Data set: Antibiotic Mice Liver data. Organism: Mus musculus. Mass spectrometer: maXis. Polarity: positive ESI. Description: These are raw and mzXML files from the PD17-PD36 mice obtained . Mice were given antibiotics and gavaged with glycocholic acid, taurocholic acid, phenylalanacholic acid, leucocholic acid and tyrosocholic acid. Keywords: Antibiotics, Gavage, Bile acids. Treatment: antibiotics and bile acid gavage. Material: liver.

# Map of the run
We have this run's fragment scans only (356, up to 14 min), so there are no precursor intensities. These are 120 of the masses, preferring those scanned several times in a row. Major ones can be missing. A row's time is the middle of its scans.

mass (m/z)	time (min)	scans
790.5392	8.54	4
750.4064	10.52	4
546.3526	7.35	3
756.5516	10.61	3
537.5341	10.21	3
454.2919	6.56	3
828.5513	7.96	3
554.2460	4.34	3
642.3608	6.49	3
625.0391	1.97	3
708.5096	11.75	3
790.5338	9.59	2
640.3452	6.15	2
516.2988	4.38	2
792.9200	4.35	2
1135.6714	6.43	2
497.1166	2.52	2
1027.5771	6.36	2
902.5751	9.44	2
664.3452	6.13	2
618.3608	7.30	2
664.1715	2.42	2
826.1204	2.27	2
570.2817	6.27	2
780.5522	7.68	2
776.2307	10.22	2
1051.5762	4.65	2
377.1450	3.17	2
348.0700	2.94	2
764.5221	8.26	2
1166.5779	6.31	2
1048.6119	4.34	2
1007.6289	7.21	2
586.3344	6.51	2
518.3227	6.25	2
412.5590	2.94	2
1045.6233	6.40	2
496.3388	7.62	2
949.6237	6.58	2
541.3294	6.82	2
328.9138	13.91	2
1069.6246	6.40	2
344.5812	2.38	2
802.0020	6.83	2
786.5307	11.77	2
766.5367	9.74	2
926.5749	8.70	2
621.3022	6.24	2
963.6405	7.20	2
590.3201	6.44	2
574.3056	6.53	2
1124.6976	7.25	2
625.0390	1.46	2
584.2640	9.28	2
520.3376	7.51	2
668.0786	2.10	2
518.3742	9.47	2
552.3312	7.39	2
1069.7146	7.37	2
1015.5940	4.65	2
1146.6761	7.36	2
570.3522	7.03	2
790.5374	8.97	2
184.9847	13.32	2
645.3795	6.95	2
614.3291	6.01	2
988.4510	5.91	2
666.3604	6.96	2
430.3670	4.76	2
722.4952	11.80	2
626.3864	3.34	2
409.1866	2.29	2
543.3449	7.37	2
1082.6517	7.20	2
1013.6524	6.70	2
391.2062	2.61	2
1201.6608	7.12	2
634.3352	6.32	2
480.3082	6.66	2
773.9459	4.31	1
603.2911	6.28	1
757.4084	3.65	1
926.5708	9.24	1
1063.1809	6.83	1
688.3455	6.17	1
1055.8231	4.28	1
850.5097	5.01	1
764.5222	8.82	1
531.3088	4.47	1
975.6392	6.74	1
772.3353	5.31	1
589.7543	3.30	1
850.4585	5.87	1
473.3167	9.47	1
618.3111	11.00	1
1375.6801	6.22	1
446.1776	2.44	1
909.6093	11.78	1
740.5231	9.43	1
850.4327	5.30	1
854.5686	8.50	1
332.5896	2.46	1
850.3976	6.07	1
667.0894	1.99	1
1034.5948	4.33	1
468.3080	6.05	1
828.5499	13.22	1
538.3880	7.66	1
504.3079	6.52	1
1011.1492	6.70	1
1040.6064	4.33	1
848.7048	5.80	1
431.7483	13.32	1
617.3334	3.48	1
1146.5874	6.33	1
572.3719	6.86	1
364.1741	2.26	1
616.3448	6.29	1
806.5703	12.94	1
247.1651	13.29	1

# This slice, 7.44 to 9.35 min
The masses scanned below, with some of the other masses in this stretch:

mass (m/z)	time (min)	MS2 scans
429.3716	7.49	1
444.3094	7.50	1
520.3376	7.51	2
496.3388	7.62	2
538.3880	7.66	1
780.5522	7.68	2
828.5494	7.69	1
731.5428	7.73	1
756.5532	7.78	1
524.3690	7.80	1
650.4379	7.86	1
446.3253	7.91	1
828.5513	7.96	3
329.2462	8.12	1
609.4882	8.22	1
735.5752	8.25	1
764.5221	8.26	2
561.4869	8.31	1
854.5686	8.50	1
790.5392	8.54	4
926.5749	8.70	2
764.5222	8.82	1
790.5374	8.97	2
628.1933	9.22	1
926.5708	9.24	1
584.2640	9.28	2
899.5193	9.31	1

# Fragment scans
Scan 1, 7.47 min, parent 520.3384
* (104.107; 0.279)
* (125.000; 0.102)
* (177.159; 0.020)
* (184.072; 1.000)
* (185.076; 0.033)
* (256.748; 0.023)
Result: Fragments are those of a lysophosphatidylcholine. Mass fits LPC 18:2, C26H50NO7P, as [M+H]+. The chain is known only by its carbons and double bonds.
Peaks: 104.107 = C5H14NO+; 125.000 = C2H6O4P+; 184.072 = C5H15NO4P+

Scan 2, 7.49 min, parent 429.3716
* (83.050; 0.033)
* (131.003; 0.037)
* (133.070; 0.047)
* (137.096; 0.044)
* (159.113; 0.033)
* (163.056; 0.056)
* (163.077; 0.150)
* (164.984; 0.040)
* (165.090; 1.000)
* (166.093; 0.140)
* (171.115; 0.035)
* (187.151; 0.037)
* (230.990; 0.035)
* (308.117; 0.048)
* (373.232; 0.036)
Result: Ranked ion formulas (unconfirmed): C29H49O2+ 0.20.

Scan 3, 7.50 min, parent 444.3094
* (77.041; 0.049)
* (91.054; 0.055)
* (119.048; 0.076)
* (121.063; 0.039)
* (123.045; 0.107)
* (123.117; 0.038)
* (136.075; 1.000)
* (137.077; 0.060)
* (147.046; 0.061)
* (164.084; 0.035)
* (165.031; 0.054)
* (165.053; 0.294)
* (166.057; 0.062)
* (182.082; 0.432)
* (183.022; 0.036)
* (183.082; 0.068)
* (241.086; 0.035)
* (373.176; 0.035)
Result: C27H41NO4, seen as [M+H]+: FA 18:2 amide of tyrosine. The chain is known only by its carbons and double bonds. Class: N-acyl amide.
Peaks: 91.054 = C7H7+; 119.048 = C8H7O+; 123.117 = C9H15+; 136.075 = C8H10NO+

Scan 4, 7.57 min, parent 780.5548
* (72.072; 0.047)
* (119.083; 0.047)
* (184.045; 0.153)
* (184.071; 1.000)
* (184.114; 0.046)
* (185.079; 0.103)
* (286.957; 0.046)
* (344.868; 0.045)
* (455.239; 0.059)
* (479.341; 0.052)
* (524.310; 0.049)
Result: Ion formula probably C44H79NO8P+.

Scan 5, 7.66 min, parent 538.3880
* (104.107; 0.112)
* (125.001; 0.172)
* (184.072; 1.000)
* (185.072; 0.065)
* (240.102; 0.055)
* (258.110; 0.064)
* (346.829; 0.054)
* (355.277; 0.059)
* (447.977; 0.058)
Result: lysophosphatidylcholine; LPC 19:0; C27H56NO7P; [M+H]+.
Peaks: 104.107 = C5H14NO+; 184.072 = C5H15NO4P+; 258.110 = C8H21NO6P+

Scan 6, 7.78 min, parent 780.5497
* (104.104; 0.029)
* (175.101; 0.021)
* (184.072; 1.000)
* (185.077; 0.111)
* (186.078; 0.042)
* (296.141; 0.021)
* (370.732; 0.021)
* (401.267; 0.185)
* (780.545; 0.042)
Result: [M+H]+ of PC 36:5, C44H78NO8P (rule-based lipid annotation).
Peaks: 184.072 = C5H15NO4P+; 401.267 = C25H37O4+; 780.545 = precursor

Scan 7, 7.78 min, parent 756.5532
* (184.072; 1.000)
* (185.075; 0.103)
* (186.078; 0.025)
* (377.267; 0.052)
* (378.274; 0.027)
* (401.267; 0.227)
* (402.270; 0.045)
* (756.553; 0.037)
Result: PC 34:3, C42H78NO8P, [M+H]+; phosphatidylcholine by its class-specific fragments.
Peaks: 184.072 = C5H15NO4P+; 377.267 = C23H37O4+; 756.553 = precursor

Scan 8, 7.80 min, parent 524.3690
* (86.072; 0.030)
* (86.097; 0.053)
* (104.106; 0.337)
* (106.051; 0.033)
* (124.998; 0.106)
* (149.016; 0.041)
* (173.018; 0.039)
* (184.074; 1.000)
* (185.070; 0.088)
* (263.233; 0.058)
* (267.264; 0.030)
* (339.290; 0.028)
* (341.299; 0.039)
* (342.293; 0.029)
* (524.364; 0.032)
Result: LPC 18:0, C26H54NO7P, [M+H]+; lysophosphatidylcholine by its class-specific fragments.
Peaks: 86.097 = C5H12N+; 104.106 = C5H14NO+; 184.074 = C5H15NO4P+; 524.364 = precursor

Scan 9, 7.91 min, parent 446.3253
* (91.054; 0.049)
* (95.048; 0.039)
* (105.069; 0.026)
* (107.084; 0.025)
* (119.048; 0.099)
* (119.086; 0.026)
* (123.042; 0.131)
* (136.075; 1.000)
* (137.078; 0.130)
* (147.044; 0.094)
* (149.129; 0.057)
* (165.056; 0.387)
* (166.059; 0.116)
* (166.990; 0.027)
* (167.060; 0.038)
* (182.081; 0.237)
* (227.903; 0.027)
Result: C27H43NO4, seen as [M+H]+: FA 18:1 amide of tyrosine. (N-acyl amide).
Peaks: 91.054 = C7H7+; 119.048 = C8H7O+; 136.075 = C8H10NO+; 147.044 = C9H7O2+; 165.056 = C12H7N+•; 182.081 = C9H12NO3+

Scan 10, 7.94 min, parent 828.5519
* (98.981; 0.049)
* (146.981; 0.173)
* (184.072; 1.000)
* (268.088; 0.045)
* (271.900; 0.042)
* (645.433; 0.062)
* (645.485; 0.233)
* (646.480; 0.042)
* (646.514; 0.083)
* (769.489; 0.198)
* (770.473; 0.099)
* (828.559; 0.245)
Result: Ion formula probably C48H79NO8P+. A better scan would help confirm this.
Peaks: 184.072 = C5H15NO4P+; 770.473 = C44H69NO8P+ (C4H10 lost); 828.559 = precursor

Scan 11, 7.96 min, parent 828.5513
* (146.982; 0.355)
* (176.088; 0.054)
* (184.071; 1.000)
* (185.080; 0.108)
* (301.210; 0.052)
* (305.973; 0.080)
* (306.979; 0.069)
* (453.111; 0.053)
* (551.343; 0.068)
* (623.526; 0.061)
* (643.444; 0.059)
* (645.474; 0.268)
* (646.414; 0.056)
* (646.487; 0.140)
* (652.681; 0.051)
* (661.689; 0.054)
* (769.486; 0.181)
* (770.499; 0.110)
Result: The ion is C48H79NO8P+.

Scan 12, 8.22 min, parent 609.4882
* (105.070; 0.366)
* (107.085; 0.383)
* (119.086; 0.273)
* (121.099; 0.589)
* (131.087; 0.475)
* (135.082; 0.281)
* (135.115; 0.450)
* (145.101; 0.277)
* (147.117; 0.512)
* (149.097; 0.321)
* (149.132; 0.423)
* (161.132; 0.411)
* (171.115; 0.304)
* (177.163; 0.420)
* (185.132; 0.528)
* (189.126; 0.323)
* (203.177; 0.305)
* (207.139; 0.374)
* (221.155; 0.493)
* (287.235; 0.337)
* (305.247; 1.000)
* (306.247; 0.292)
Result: Possibly a dimer of the ion at 305.247. Fragments with one fitting formula: 161.132 C12H17+, 149.132 C11H17+, 147.117 C11H15+, 145.101 C11H13+, 119.086 C9H11+, 107.085 C8H11+, 105.070 C8H9+.

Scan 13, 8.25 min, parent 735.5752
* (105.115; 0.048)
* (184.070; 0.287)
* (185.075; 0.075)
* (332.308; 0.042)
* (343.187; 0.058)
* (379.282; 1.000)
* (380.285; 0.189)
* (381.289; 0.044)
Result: The ion is C42H80NaO8+. Likely class: Glycerolipids.

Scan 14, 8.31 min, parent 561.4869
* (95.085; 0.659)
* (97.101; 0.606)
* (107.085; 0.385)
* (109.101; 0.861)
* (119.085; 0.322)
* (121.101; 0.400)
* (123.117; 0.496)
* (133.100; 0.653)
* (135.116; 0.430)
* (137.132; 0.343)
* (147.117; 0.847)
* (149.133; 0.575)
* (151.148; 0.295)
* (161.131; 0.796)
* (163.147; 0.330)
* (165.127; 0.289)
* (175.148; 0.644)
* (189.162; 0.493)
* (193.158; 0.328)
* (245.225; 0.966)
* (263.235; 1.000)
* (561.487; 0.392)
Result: The ion is C36H65O4+.
Peaks: 95.085 = C7H11+; 97.101 = C7H13+; 107.085 = C8H11+; 109.101 = C8H13+; 119.085 = C9H11+; 121.101 = C9H13+; 123.117 = C9H15+; 133.100 = C10H13+; 135.116 = C10H15+; 137.132 = C10H17+; 147.117 = C11H15+; 149.133 = C11H17+; 151.148 = C11H19+; 161.131 = C12H17+; 163.147 = C12H19+; 165.127 = C11H17O+; 175.148 = C13H19+; 189.162 = C14H21+; 193.158 = C13H21O+; 245.225 = C18H29+; 263.235 = C18H31O+; 561.487 = precursor

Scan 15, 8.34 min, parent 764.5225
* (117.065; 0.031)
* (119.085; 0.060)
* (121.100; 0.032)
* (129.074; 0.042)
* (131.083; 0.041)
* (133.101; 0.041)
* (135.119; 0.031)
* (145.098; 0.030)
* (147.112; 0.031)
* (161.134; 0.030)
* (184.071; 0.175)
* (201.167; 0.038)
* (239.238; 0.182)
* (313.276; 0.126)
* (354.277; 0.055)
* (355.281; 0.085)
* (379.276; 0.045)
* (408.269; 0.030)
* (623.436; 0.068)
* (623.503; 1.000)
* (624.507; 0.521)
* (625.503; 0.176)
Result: The ion is C43H75NO8P+.
Peaks: 119.085 = C9H11+; 133.101 = C10H13+; 313.276 = C22H35N+•; 623.503 = C41H67O4+ (C2H8NO4P lost)

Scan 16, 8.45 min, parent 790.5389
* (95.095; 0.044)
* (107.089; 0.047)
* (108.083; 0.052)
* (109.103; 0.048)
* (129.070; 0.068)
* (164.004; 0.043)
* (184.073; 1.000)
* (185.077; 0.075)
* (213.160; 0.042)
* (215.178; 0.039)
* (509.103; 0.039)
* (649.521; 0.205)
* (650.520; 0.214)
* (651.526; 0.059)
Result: The ion is C45H77NO8P+. Likely class: Glycerophospholipids. A better scan would help confirm this.
Peaks: 129.070 = C10H9+; 184.073 = C5H15NO4P+

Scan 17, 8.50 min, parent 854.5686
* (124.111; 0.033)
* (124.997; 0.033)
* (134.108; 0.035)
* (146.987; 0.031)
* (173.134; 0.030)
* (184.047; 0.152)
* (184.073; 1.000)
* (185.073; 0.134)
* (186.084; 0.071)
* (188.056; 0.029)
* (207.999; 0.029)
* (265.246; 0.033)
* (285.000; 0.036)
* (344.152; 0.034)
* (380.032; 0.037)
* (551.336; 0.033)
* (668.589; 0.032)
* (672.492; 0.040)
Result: Level 3: PC 42:10 | C50H80NO8P | [M+H]+.
Peaks: 184.073 = C5H15NO4P+

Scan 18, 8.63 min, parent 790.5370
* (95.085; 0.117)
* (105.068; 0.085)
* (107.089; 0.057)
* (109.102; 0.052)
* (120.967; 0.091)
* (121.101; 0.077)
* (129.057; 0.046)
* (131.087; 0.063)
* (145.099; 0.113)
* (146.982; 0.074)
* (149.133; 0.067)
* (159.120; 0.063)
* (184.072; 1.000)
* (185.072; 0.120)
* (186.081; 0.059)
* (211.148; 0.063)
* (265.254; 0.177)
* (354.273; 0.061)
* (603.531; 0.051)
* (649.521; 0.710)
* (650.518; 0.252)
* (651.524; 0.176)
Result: The ion is C45H77NO8P+. Likely class: Glycerophospholipids. A better scan would help confirm this.
Peaks: 95.085 = C7H11+; 109.102 = C8H13+; 121.101 = C9H13+; 149.133 = C11H17+; 184.072 = C5H15NO4P+; 211.148 = C16H19+; 603.531 = C39H71O4+ (C6H6NO4P lost)

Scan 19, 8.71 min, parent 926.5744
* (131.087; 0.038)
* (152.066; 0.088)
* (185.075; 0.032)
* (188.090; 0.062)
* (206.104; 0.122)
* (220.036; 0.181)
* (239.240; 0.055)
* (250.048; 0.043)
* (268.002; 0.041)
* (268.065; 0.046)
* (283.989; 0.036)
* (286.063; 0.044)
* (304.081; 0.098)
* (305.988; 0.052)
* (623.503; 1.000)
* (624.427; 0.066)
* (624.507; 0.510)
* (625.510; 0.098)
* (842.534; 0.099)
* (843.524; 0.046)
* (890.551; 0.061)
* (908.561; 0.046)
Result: [M+H]+ of C49H84NO13P; a weak lead is CCC=CCC=CCC=CCC=CCC=CCC=CCCC(=O)OC(COC(=O)CCCCCCCCCCCCCCC)COP(=O)(O)OCCNCC1(O)OCC(O)C(O)C1O or something close to it. Likely class: Glycerophospholipids.
Peaks: 220.036 = C7H11NO5P+; 250.048 = C15H8NO3+; 268.065 = C8H14NO9+; 304.081 = C15H14NO6+; 623.503 = C41H67O4+; 842.534 = C48H77NO9P+; 890.551 = C49H81NO11P+ (2 H2O lost); 908.561 = C49H83NO12P+ (H2O lost)

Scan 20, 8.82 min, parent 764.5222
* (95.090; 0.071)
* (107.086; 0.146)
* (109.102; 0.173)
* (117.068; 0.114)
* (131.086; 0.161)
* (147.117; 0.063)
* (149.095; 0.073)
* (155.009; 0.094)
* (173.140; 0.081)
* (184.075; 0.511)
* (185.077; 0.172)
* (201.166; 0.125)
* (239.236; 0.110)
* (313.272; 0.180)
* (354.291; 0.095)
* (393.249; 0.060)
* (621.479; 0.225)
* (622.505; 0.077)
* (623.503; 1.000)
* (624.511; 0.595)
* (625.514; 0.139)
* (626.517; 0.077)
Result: The ion is C43H75NO8P+.
Peaks: 107.086 = C8H11+; 147.117 = C11H15+; 149.095 = C10H13O+; 155.009 = C3H8O5P+; 239.236 = C16H31O+; 313.272 = C19H37O3+; 623.503 = C41H67O4+ (C2H8NO4P lost); 624.511 = C37H71NO4P+ (C6H4O4 lost)

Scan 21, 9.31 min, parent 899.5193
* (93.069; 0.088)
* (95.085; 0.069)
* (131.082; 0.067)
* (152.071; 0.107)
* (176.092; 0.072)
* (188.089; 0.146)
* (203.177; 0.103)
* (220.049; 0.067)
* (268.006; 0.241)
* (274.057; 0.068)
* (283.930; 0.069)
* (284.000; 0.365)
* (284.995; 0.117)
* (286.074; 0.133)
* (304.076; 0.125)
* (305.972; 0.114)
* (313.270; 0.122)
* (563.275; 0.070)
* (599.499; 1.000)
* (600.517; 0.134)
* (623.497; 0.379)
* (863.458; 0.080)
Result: Fragments with one fitting formula: 152.071 C8H10NO2+, 95.085 C7H11+.

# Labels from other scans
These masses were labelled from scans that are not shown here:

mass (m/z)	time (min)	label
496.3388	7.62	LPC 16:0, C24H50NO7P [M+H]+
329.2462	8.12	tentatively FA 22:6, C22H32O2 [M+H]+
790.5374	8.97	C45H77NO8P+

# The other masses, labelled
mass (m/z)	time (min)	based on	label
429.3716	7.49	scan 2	not assigned
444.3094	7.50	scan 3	putatively FA 18:2 amide of tyrosine, C27H41NO4 [M+H]+
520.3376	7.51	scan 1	LPC 18:2, C26H50NO7P [M+H]+
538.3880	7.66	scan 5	LPC 19:0, C27H56NO7P [M+H]+
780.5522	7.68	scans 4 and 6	PC 36:5, C44H78NO8P [M+H]+
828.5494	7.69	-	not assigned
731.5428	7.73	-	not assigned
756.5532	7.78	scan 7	PC 34:3, C42H78NO8P [M+H]+
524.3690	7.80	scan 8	LPC 18:0, C26H54NO7P [M+H]+
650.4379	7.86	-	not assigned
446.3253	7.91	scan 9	putatively FA 18:1 amide of tyrosine, C27H43NO4 [M+H]+
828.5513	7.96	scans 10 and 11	tentatively C48H79NO8P+
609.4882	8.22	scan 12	not assigned
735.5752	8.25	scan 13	C42H80NaO8+
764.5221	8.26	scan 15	C43H75NO8P+
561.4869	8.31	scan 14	C36H65O4+
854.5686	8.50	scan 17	PC 42:10, C50H80NO8P [M+H]+
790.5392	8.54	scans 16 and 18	probably C45H77NO8P+
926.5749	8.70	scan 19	tentatively CCC=CCC=CCC=CCC=CCC=CCC=CCCC(=O)OC(COC(=O)CCCCCCCCCCCCCCC)COP(=O)(O)OCCNCC1(O)OCC(O)C(O)C1O or an isomer, C49H84NO13P [M+H]+
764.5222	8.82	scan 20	C43H75NO8P+
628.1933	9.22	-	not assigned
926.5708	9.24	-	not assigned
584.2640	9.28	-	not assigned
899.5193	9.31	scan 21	not assigned